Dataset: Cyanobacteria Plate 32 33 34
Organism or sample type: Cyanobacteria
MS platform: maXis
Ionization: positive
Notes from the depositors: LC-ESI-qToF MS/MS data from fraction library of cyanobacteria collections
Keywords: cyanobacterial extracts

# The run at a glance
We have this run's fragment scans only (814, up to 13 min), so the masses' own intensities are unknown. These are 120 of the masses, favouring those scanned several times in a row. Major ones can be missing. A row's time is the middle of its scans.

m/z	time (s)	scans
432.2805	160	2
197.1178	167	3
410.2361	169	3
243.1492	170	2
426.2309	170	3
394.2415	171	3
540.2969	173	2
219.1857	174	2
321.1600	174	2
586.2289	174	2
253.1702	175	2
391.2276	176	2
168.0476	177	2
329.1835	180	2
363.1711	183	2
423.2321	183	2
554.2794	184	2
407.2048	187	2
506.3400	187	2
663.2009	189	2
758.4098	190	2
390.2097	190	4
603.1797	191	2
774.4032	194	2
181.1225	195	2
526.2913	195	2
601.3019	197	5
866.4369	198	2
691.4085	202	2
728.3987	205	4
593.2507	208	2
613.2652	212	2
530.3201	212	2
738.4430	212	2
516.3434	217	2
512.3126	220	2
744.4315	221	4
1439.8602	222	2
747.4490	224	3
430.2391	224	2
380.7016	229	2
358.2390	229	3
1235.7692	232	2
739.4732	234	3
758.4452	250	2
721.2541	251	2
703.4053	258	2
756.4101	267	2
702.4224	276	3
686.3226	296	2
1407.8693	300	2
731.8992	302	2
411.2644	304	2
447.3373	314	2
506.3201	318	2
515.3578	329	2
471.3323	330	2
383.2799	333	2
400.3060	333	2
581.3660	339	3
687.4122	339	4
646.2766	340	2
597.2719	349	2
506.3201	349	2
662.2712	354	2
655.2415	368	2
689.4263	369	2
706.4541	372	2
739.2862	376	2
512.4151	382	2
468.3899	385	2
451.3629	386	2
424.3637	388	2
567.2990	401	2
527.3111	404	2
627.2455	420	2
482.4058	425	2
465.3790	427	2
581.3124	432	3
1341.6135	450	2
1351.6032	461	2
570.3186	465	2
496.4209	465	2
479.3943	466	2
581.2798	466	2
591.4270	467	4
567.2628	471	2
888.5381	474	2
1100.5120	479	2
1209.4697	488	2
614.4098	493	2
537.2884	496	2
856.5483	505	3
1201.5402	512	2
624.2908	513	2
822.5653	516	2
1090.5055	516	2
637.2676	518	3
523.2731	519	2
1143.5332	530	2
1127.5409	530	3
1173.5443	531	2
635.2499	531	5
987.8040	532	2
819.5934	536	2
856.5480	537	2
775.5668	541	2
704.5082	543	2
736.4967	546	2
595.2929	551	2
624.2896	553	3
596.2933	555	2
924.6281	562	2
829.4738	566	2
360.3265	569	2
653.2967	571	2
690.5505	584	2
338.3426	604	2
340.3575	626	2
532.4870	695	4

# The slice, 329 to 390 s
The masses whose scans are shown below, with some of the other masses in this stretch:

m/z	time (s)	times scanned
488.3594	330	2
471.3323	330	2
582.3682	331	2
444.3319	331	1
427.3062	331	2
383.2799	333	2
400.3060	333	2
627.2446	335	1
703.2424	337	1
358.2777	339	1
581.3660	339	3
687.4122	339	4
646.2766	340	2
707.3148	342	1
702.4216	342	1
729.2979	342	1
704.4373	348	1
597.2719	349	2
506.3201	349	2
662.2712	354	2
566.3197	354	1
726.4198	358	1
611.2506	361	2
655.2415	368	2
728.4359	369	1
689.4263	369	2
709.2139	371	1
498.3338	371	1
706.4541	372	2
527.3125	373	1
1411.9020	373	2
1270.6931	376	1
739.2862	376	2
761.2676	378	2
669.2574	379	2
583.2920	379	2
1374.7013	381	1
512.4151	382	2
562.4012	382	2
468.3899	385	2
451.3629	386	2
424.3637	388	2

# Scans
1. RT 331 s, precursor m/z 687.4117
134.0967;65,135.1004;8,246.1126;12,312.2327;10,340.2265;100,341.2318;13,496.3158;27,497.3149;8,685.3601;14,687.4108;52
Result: Likely formula C40H54N4O6 ([M+H]+, ion C40H55N4O6+). Class: Carboxylic acids and derivatives.
Assigned peaks: 134.0967 C9H12N+; 246.1126 C14H16NO3+; 312.2327 C21H30NO+; 340.2265 C22H30NO2+; 496.3158 C29H42N3O4+; 687.4108 C40H55N4O6+ (precursor)

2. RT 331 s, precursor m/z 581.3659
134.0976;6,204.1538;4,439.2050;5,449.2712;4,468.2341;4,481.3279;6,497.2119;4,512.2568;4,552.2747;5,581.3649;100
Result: Composition C30H54NaO9+; not identified further. This ion alone may not settle the call.

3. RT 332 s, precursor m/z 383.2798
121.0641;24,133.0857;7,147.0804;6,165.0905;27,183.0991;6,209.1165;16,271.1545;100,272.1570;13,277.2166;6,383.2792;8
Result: [M+H]+ of C22H38O5; best candidate, uncertain: Triton X-45(n=4), CC(C)(C)CC(C)(C)c1ccc(OCCOCCOCCOCCO)cc1. Class: Benzene and substituted derivatives.
Assigned peaks: 121.0641 C8H9O+; 147.0804 C10H11O+; 165.0905 C10H13O2+; 209.1165 C12H17O3+; 271.1545 C14H23O5+; 277.2166 C18H29O2+; 383.2792 C22H39O5+ (precursor)
Chance of each structure for C22H38O5 [M+H]+: Triton X-45(n=4), CC(C)(C)CC(C)(C)c1ccc(OCCOCCOCCOCCO)cc1 (69%); CCCCCC(C)(C)c1ccc(OCCOCCOCCOCCO)cc1 (4%); not listed (27%)

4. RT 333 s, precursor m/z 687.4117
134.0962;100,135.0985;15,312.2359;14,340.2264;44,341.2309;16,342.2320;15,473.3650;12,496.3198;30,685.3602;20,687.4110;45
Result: Ion formula probably C40H55N4O6+.
Assigned peaks: 134.0962 C9H12N+; 340.2264 C22H30NO2+; 687.4110 C40H55N4O6+ (precursor)

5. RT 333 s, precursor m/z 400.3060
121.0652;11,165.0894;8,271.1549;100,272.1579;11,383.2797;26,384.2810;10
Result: Appears at about the same time as scan 3, and together they fit one molecule, C22H38O5, as [M+H]+ there and [M+NH4]+ here. [M+NH4]+ of C22H38O5; best candidate, uncertain: Triton X-45(n=4), CC(C)(C)CC(C)(C)c1ccc(OCCOCCOCCOCCO)cc1. Class: Benzene and substituted derivatives.
Assigned peaks: 121.0652 C8H9O+; 271.1549 C14H23O5+; 383.2797 C22H39O5+
Chance of each structure for C22H38O5 [M+NH4]+: Triton X-45(n=4), CC(C)(C)CC(C)(C)c1ccc(OCCOCCOCCOCCO)cc1 (67%); CCCCCC(C)(C)c1ccc(OCCOCCOCCOCCO)cc1 (3%); not listed (30%)

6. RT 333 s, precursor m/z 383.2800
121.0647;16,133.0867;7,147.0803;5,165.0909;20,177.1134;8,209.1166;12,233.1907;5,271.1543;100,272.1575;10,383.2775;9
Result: [M+H]+ of C22H38O5; best candidate, uncertain: Triton X-45(n=4), CC(C)(C)CC(C)(C)c1ccc(OCCOCCOCCOCCO)cc1. Class: Benzene and substituted derivatives.
Assigned peaks: 121.0647 C8H9O+; 147.0803 C10H11O+; 165.0909 C10H13O2+; 209.1166 C12H17O3+; 233.1907 C16H25O+; 271.1543 C14H23O5+; 383.2775 C22H39O5+ (precursor)
Chance of each structure for C22H38O5 [M+H]+: Triton X-45(n=4), CC(C)(C)CC(C)(C)c1ccc(OCCOCCOCCOCCO)cc1 (70%); CCCCCC(C)(C)c1ccc(OCCOCCOCCOCCO)cc1 (4%); not listed (26%)

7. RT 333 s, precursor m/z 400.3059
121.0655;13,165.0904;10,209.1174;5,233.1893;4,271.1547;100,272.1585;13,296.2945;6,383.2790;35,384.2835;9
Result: Comes out with scan 3, and the two masses fit one molecule, C22H38O5, as [M+H]+ there and [M+NH4]+ here. [M+NH4]+ of C22H38O5; best candidate, uncertain: Triton X-45(n=4), CC(C)(C)CC(C)(C)c1ccc(OCCOCCOCCOCCO)cc1. Class: Benzene and substituted derivatives.
Assigned peaks: 121.0655 C8H9O+; 165.0904 C10H13O2+; 209.1174 C12H17O3+; 271.1547 C14H23O5+; 296.2945 C19H38NO+; 383.2790 C22H39O5+
Chance of each structure for C22H38O5 [M+NH4]+: Triton X-45(n=4), CC(C)(C)CC(C)(C)c1ccc(OCCOCCOCCOCCO)cc1 (67%); CCCCCC(C)(C)c1ccc(OCCOCCOCCOCCO)cc1 (3%); not listed (30%)

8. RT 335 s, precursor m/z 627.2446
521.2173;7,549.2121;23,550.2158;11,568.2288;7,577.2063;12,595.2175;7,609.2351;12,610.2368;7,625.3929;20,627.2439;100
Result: Precursor loses H2O to 609.2351, CH4O to 595.2175.

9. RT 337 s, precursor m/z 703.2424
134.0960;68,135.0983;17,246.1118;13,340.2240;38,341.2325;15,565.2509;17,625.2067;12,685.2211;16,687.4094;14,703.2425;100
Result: Fragments with one fitting formula: 134.0960 C9H12N+.

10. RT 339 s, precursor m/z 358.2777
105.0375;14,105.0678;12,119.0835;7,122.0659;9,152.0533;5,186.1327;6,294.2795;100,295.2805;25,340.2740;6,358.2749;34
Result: Candidate ion formulas, none certain: C20H40NO2S+ 0.37.

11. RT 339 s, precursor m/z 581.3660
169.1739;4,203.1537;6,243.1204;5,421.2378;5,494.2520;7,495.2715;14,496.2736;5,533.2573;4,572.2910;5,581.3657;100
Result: Ion formula probably C30H54NaO9+. This ion alone may not settle the call.

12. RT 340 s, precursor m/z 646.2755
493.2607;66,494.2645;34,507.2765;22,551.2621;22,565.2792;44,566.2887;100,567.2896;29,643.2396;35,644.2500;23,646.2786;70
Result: Ion formula probably C31H41N7NaO5S+.

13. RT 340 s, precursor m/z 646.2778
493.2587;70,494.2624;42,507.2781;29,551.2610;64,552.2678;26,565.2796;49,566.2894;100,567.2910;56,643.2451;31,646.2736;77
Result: Ion formula probably C31H41N7NaO5S+.

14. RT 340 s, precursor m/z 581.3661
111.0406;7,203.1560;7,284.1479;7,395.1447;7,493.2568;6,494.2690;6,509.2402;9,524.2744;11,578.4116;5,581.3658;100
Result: Ion formula probably C30H54NaO9+. This ion alone may not settle the call.

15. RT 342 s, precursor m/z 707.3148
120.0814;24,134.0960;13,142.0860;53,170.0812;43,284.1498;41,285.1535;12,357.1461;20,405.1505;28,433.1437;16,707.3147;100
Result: Fragments with one fitting formula: 134.0960 C9H12N+, 120.0814 C8H10N+. Possible markers: 120.0814 (phenylalanine immonium).

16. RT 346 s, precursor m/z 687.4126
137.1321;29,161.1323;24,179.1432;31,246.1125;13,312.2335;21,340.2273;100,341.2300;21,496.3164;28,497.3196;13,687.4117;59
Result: Likely formula C40H54N4O6 ([M+H]+, ion C40H55N4O6+). Class: Carboxylic acids and derivatives.
Assigned peaks: 137.1321 C10H17+; 161.1323 C12H17+; 179.1432 C12H19O+; 246.1125 C14H16NO3+; 312.2335 C21H30NO+; 340.2273 C22H30NO2+; 496.3164 C29H42N3O4+; 687.4117 C40H55N4O6+ (precursor)

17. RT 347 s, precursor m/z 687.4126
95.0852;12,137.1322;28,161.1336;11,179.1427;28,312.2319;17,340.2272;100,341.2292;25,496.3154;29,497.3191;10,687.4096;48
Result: Likely formula C40H54N4O6 ([M+H]+, ion C40H55N4O6+). Class: Carboxylic acids and derivatives.
Assigned peaks: 95.0852 C7H11+; 137.1322 C10H17+; 179.1427 C12H19O+; 312.2319 C21H30NO+; 340.2272 C22H30NO2+; 496.3154 C29H42N3O4+; 687.4096 C40H55N4O6+ (precursor)

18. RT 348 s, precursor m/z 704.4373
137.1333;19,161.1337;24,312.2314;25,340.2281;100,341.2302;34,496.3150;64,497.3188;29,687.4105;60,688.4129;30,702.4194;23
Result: Tentatively Carmabin A, C#CCCCCC(C)CC(C)C(=O)N(C)C(Cc1ccccc1)C(=O)NC(C)C(=O)N(C)C(C)C(=O)N(C)C(Cc1ccc(OC)cc1)C(N)=O or a related isomer (C40H57N5O6, [M+H]+). Class: Carboxylic acids and derivatives.
Assigned peaks: 137.1333 C10H17+; 312.2314 C21H30NO+; 340.2281 C22H30NO2+; 687.4105 C40H55N4O6+
Chance of each structure: Carmabin A, C#CCCCCC(C)CC(C)C(=O)N(C)C(Cc1ccccc1)C(=O)NC(C)C(=O)N(C)C(C)C(=O)N(C)C(Cc1ccc(OC)cc1)C(N)=O as [M+H]+ (42%); Carmabin B, COc1ccc(CC(C(N)=O)N(C)C(=O)C(C)N(C)C(=O)C(C)NC(=O)C(Cc2ccccc2)N(C)C(=O)C(C)CC(C)CCCCC(C)=O)cc1 as [M+H-H2O]+ (11%); not listed (47%)

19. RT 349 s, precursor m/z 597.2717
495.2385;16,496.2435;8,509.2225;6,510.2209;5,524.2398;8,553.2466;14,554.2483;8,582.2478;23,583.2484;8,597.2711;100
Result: Likely formula C34H36N4O6 ([M+H]+, ion C34H37N4O6+).
Assigned peaks: 495.2385 C30H31N4O3+; 509.2225 C32H31NO5+•; 524.2398 C33H34NO5+; 553.2466 C32H33N4O5+; 554.2483 C32H34N4O5+•; 582.2478 C33H34N4O6+•; 597.2711 C34H37N4O6+ (precursor)

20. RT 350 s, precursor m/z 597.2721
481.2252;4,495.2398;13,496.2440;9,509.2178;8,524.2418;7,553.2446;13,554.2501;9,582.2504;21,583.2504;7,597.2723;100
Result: Likely formula C34H36N4O6 ([M+H]+, ion C34H37N4O6+).
Assigned peaks: 481.2252 C29H29N4O3+; 495.2398 C30H31N4O3+; 509.2178 C30H29N4O4+; 524.2418 C33H34NO5+; 553.2446 C32H33N4O5+; 582.2504 C33H34N4O6+•; 597.2723 C34H37N4O6+ (precursor)

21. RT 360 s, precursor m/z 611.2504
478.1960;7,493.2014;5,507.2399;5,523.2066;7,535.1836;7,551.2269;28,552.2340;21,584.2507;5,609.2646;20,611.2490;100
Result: Precursor loses C2H4O2 to 551.2269.

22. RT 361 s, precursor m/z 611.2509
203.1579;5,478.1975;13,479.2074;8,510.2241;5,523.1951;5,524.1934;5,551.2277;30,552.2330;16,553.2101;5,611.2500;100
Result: Precursor loses C2H4O2 to 551.2277, C5H8O4 to 479.2074.

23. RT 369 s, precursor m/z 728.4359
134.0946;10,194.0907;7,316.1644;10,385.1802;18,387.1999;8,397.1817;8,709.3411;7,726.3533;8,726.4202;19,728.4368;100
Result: Likely formula C40H59N5O6 ([M+Na]+, ion C40H59N5NaO6+). Class: Carboxylic acids and derivatives. This ion alone may not settle the call.
Assigned peaks: 134.0946 C7H13NNa+; 194.0907 C7H13N3NaO2+; 385.1802 C26H25O3+; 728.4368 C40H59N5NaO6+ (precursor)

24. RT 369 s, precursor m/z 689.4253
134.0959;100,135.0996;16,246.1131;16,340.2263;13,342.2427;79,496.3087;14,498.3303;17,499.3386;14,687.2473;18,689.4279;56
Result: Fragments with one fitting formula: 134.0959 C9H12N+.

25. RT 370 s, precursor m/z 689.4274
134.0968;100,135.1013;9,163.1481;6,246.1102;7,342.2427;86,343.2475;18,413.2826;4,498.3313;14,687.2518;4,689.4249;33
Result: Composition C40H57N4O6+; not identified further. This ion alone may not settle the call.
Assigned peaks: 134.0968 C9H12N+; 163.1481 C12H19+; 342.2427 C22H32NO2+; 413.2826 C30H37O+; 498.3313 C29H44N3O4+; 689.4249 C40H57N4O6+ (precursor)

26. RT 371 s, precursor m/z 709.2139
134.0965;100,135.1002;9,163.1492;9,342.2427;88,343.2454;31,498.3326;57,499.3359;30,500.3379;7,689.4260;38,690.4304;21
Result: Fragments with one fitting formula: 163.1492 C12H19+, 134.0965 C9H12N+.

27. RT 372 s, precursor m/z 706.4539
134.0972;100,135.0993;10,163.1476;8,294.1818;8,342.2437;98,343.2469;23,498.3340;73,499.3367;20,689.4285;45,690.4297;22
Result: Comes out with scan 23, and the two masses fit one molecule, C40H59N5O6, as [M+Na]+ there and [M+H]+ here. That would make the ion C40H60N5O6+.
Assigned peaks: 134.0972 C9H12N+; 294.1818 C15H24N3O3+; 342.2437 C22H32NO2+; 689.4285 C40H57N4O6+

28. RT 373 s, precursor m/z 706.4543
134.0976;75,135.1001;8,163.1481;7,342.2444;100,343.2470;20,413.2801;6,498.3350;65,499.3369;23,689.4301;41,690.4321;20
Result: Appears at about the same time as scan 23, and together they fit one molecule, C40H59N5O6, as [M+Na]+ there and [M+H]+ here. The ion is then C40H60N5O6+.
Assigned peaks: 163.1481 C12H19+; 342.2444 C22H32NO2+; 413.2801 C25H37N2O3+; 689.4301 C40H57N4O6+

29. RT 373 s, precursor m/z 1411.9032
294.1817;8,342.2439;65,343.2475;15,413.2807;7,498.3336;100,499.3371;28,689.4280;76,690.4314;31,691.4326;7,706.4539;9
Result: Likely formula C40H59N5O6 ([2M+H]+, ion C80H119N10O12+). Class: Carboxylic acids and derivatives. This ion alone may not settle the call.
Assigned peaks: 294.1817 C15H24N3O3+

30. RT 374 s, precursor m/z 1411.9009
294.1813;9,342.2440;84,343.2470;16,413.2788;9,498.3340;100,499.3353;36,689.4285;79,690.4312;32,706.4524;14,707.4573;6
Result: Likely formula C40H59N5O6 ([2M+H]+, ion C80H119N10O12+). Class: Carboxylic acids and derivatives. This ion alone may not settle the call.
Assigned peaks: 294.1813 C15H24N3O3+

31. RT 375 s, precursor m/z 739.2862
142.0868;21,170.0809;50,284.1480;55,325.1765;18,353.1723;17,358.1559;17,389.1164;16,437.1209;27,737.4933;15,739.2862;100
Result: Fragments with one fitting formula: 142.0868 C7H12NO2+.

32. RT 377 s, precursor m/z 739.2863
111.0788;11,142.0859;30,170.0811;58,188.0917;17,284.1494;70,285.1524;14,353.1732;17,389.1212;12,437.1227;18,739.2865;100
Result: Unassigned.

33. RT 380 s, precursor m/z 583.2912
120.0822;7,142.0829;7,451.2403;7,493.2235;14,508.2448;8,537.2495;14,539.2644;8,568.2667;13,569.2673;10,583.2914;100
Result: Precursor loses C2H6O to 537.2495.

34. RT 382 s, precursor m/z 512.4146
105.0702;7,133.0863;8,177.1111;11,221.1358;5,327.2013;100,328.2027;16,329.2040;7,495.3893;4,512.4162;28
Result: Likely formula C26H54O8 ([M+NH4]+, ion C26H58NO8+).
Assigned peaks: 105.0702 C8H9+; 133.0863 C6H13O3+; 177.1111 C8H17O4+; 327.2013 C14H31O8+; 495.3893 C26H55O8+; 512.4162 C26H58NO8+ (precursor)
Chance of each structure for C26H54O8 [M+NH4]+: Dodecylheptaglycol, CCCCCCCCCCCCOCCOCCOCCOCCOCCOCCOCCO (18%); CCCCCCCCCCC(C)OCCOCCOCCOCCOCCOCCOCCO (in silico) (7%); CCCCCCCC(CCCC)OCCOCCOCCOCCOCCOCCOCCO (6%); not listed (69%)

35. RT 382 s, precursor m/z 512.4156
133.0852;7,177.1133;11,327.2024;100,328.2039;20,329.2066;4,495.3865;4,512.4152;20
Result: Likely formula C26H54O8 ([M+NH4]+, ion C26H58NO8+). Class: Organooxygen compounds.
Assigned peaks: 133.0852 C6H13O3+; 327.2024 C14H31O8+; 495.3865 C26H55O8+; 512.4152 C26H58NO8+ (precursor)
Chance of each structure for C26H54O8 [M+NH4]+: Dodecylheptaglycol, CCCCCCCCCCCCOCCOCCOCCOCCOCCOCCOCCO (18%); CCCCCCCCCCC(C)OCCOCCOCCOCCOCCOCCOCCO (in silico) (7%); CCCCCCCC(CCCC)OCCOCCOCCOCCOCCOCCOCCO (6%); not listed (69%)

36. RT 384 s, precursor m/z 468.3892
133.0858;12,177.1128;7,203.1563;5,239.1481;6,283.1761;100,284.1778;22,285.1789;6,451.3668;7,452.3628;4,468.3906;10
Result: Likely formula C24H50O7 ([M+NH4]+, ion C24H54NO7+). A better scan would help confirm this.
Assigned peaks: 239.1481 C10H23O6+; 283.1761 C12H27O7+; 468.3906 C24H54NO7+ (precursor)
Chance of each structure for C24H50O7 [M+NH4]+: Hexaethylene glycol monododecyl ether, CCCCCCCCCCCCOCCOCCOCCOCCOCCOCCO (41%); CCCCCCCCCCC(C)OCCOCCOCCOCCOCCOCCO (in silico) (4%); CCCCCCCC(CCCC)OCCOCCOCCOCCOCCOCCO (3%); not listed (52%)

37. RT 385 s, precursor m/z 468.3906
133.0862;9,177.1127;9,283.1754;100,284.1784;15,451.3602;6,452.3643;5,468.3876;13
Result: Likely formula C24H50O7 ([M+NH4]+, ion C24H54NO7+). Class: Organooxygen compounds.
Assigned peaks: 283.1754 C12H27O7+; 451.3602 C24H51O7+; 468.3876 C24H54NO7+ (precursor)
Chance of each structure for C24H50O7 [M+NH4]+: Hexaethylene glycol monododecyl ether, CCCCCCCCCCCCOCCOCCOCCOCCOCCOCCO (45%); CCCCCCCCCCC(C)OCCOCCOCCOCCOCCOCCO (in silico) (4%); CCCCCCCC(CCCC)OCCOCCOCCOCCOCCOCCO (3%); not listed (48%)

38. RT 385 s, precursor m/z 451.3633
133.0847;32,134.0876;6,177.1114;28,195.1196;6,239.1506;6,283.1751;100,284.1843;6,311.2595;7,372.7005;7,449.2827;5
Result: Elutes with scan 36, and together they fit one molecule, C24H50O7, as [M+NH4]+ there and [M+H]+ here. So this ion is probably C24H51O7+.
Assigned peaks: 283.1751 C12H27O7+

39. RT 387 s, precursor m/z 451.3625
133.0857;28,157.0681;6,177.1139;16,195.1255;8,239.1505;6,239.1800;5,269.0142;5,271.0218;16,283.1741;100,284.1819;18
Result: Comes out with scan 36, and the two masses fit one molecule, C24H50O7, as [M+NH4]+ there and [M+H]+ here. So this ion is probably C24H51O7+.
Assigned peaks: 239.1800 C18H23+; 283.1741 C12H27O7+

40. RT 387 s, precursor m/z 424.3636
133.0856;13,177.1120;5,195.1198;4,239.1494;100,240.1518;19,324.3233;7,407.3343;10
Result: [M+NH4]+ of C22H46O6; probably Laureth-5, CCCCCCCCCCCCOCCOCCOCCOCCOCCO or a near isomer. Class: Organooxygen compounds.
Assigned peaks: 239.1494 C10H23O6+; 407.3343 C22H47O6+
Chance of each structure for C22H46O6 [M+NH4]+: Laureth-5, CCCCCCCCCCCCOCCOCCOCCOCCOCCO (42%); CCCCCCCCCCC(C)OCCOCCOCCOCCOCCO (19%); not listed (39%)

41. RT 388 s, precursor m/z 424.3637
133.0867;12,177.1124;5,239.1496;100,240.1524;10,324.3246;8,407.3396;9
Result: [M+NH4]+ of C22H46O6; probably Laureth-5, CCCCCCCCCCCCOCCOCCOCCOCCOCCO or a near isomer.
Assigned peaks: 239.1496 C10H23O6+; 324.3246 C21H42NO+
Chance of each structure for C22H46O6 [M+NH4]+: Laureth-5, CCCCCCCCCCCCOCCOCCOCCOCCOCCO (42%); CCCCCCCCCCC(C)OCCOCCOCCOCCOCCO (19%); not listed (39%)

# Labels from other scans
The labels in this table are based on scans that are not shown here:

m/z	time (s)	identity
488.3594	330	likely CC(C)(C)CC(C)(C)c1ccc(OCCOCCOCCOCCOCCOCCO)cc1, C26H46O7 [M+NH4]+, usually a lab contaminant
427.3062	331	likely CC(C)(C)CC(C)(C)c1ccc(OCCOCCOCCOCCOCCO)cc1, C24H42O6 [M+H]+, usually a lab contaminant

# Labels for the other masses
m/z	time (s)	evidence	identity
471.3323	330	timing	probably [M+H]+ of the molecule that gives 488.3594 (C26H46O7), usually a lab contaminant
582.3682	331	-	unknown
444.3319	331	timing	probably [M+NH4]+ of the molecule that gives 427.3062 (likely CC(C)(C)CC(C)(C)c1ccc(OCCOCCOCCOCCOCCO)cc1), usually a lab contaminant
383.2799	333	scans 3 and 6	tentatively Triton X-45(n=4), C22H38O5 [M+H]+, usually a lab contaminant
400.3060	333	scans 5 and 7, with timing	probably [M+NH4]+ of the molecule that gives 383.2799 (tentatively Triton X-45(n=4)), usually a lab contaminant
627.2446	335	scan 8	unknown
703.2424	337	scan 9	unknown
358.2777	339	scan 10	unknown
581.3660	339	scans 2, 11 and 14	probably C30H54NaO9+
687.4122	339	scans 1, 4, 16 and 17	probably C40H54N4O6 [M+H]+
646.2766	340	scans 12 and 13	tentatively C31H41N7NaO5S+
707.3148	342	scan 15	unknown
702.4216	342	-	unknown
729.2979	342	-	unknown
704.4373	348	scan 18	tentatively Carmabin A or an isomer, C40H57N5O6 [M+H]+
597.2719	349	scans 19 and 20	probably C34H36N4O6 [M+H]+
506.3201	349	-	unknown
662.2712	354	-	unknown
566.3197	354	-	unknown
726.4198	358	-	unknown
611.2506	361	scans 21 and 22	unknown
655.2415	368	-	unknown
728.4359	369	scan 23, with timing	probably [M+Na]+ of the molecule that gives 706.4541 (C40H59N5O6)
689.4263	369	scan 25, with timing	probably [M+H-NH3]+ of the molecule that gives 706.4541 (C40H59N5O6)
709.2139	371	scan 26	unknown
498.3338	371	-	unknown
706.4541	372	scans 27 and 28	probably C40H59N5O6 [M+H]+
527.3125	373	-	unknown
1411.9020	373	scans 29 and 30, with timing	probably [2M+H]+ of the molecule that gives 706.4541 (C40H59N5O6)
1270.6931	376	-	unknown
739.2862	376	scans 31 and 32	unknown
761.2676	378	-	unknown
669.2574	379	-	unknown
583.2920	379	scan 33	unknown
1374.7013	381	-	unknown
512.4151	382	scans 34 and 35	probably C26H54O8 [M+NH4]+
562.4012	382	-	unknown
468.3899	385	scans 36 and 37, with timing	probably [M+NH4]+ of the molecule that gives 451.3629 (C24H50O7)
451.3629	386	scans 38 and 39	probably C24H50O7 [M+H]+
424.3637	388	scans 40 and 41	likely Laureth-5 or an isomer, C22H46O6 [M+NH4]+, usually a lab contaminant

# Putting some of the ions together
- At 330 s, 2 masses probably come from one molecule, likely CC(C)(C)CC(C)(C)c1ccc(OCCOCCOCCOCCOCCOCCO)cc1 (C26H46O7), usually a lab contaminant: 488.3594 [M+NH4]+ and 471.3323 [M+H]+.
- At 331 s, 2 masses probably come from one molecule, likely CC(C)(C)CC(C)(C)c1ccc(OCCOCCOCCOCCOCCO)cc1 (C24H42O6), usually a lab contaminant: 427.3062 [M+H]+ and 444.3319 [M+NH4]+.
- At 333 s, 2 masses probably come from one molecule, tentatively Triton X-45(n=4) (C22H38O5), usually a lab contaminant: 383.2799 [M+H]+ and 400.3060 [M+NH4]+.
- At 372 s, 4 masses probably come from one molecule, C40H59N5O6: 706.4541 [M+H]+, 728.4359 [M+Na]+, 1411.9020 [2M+H]+ and 689.4263 [M+H-NH3]+.
- At 386 s, 2 masses probably come from one molecule, C24H50O7: 451.3629 [M+H]+ and 468.3899 [M+NH4]+.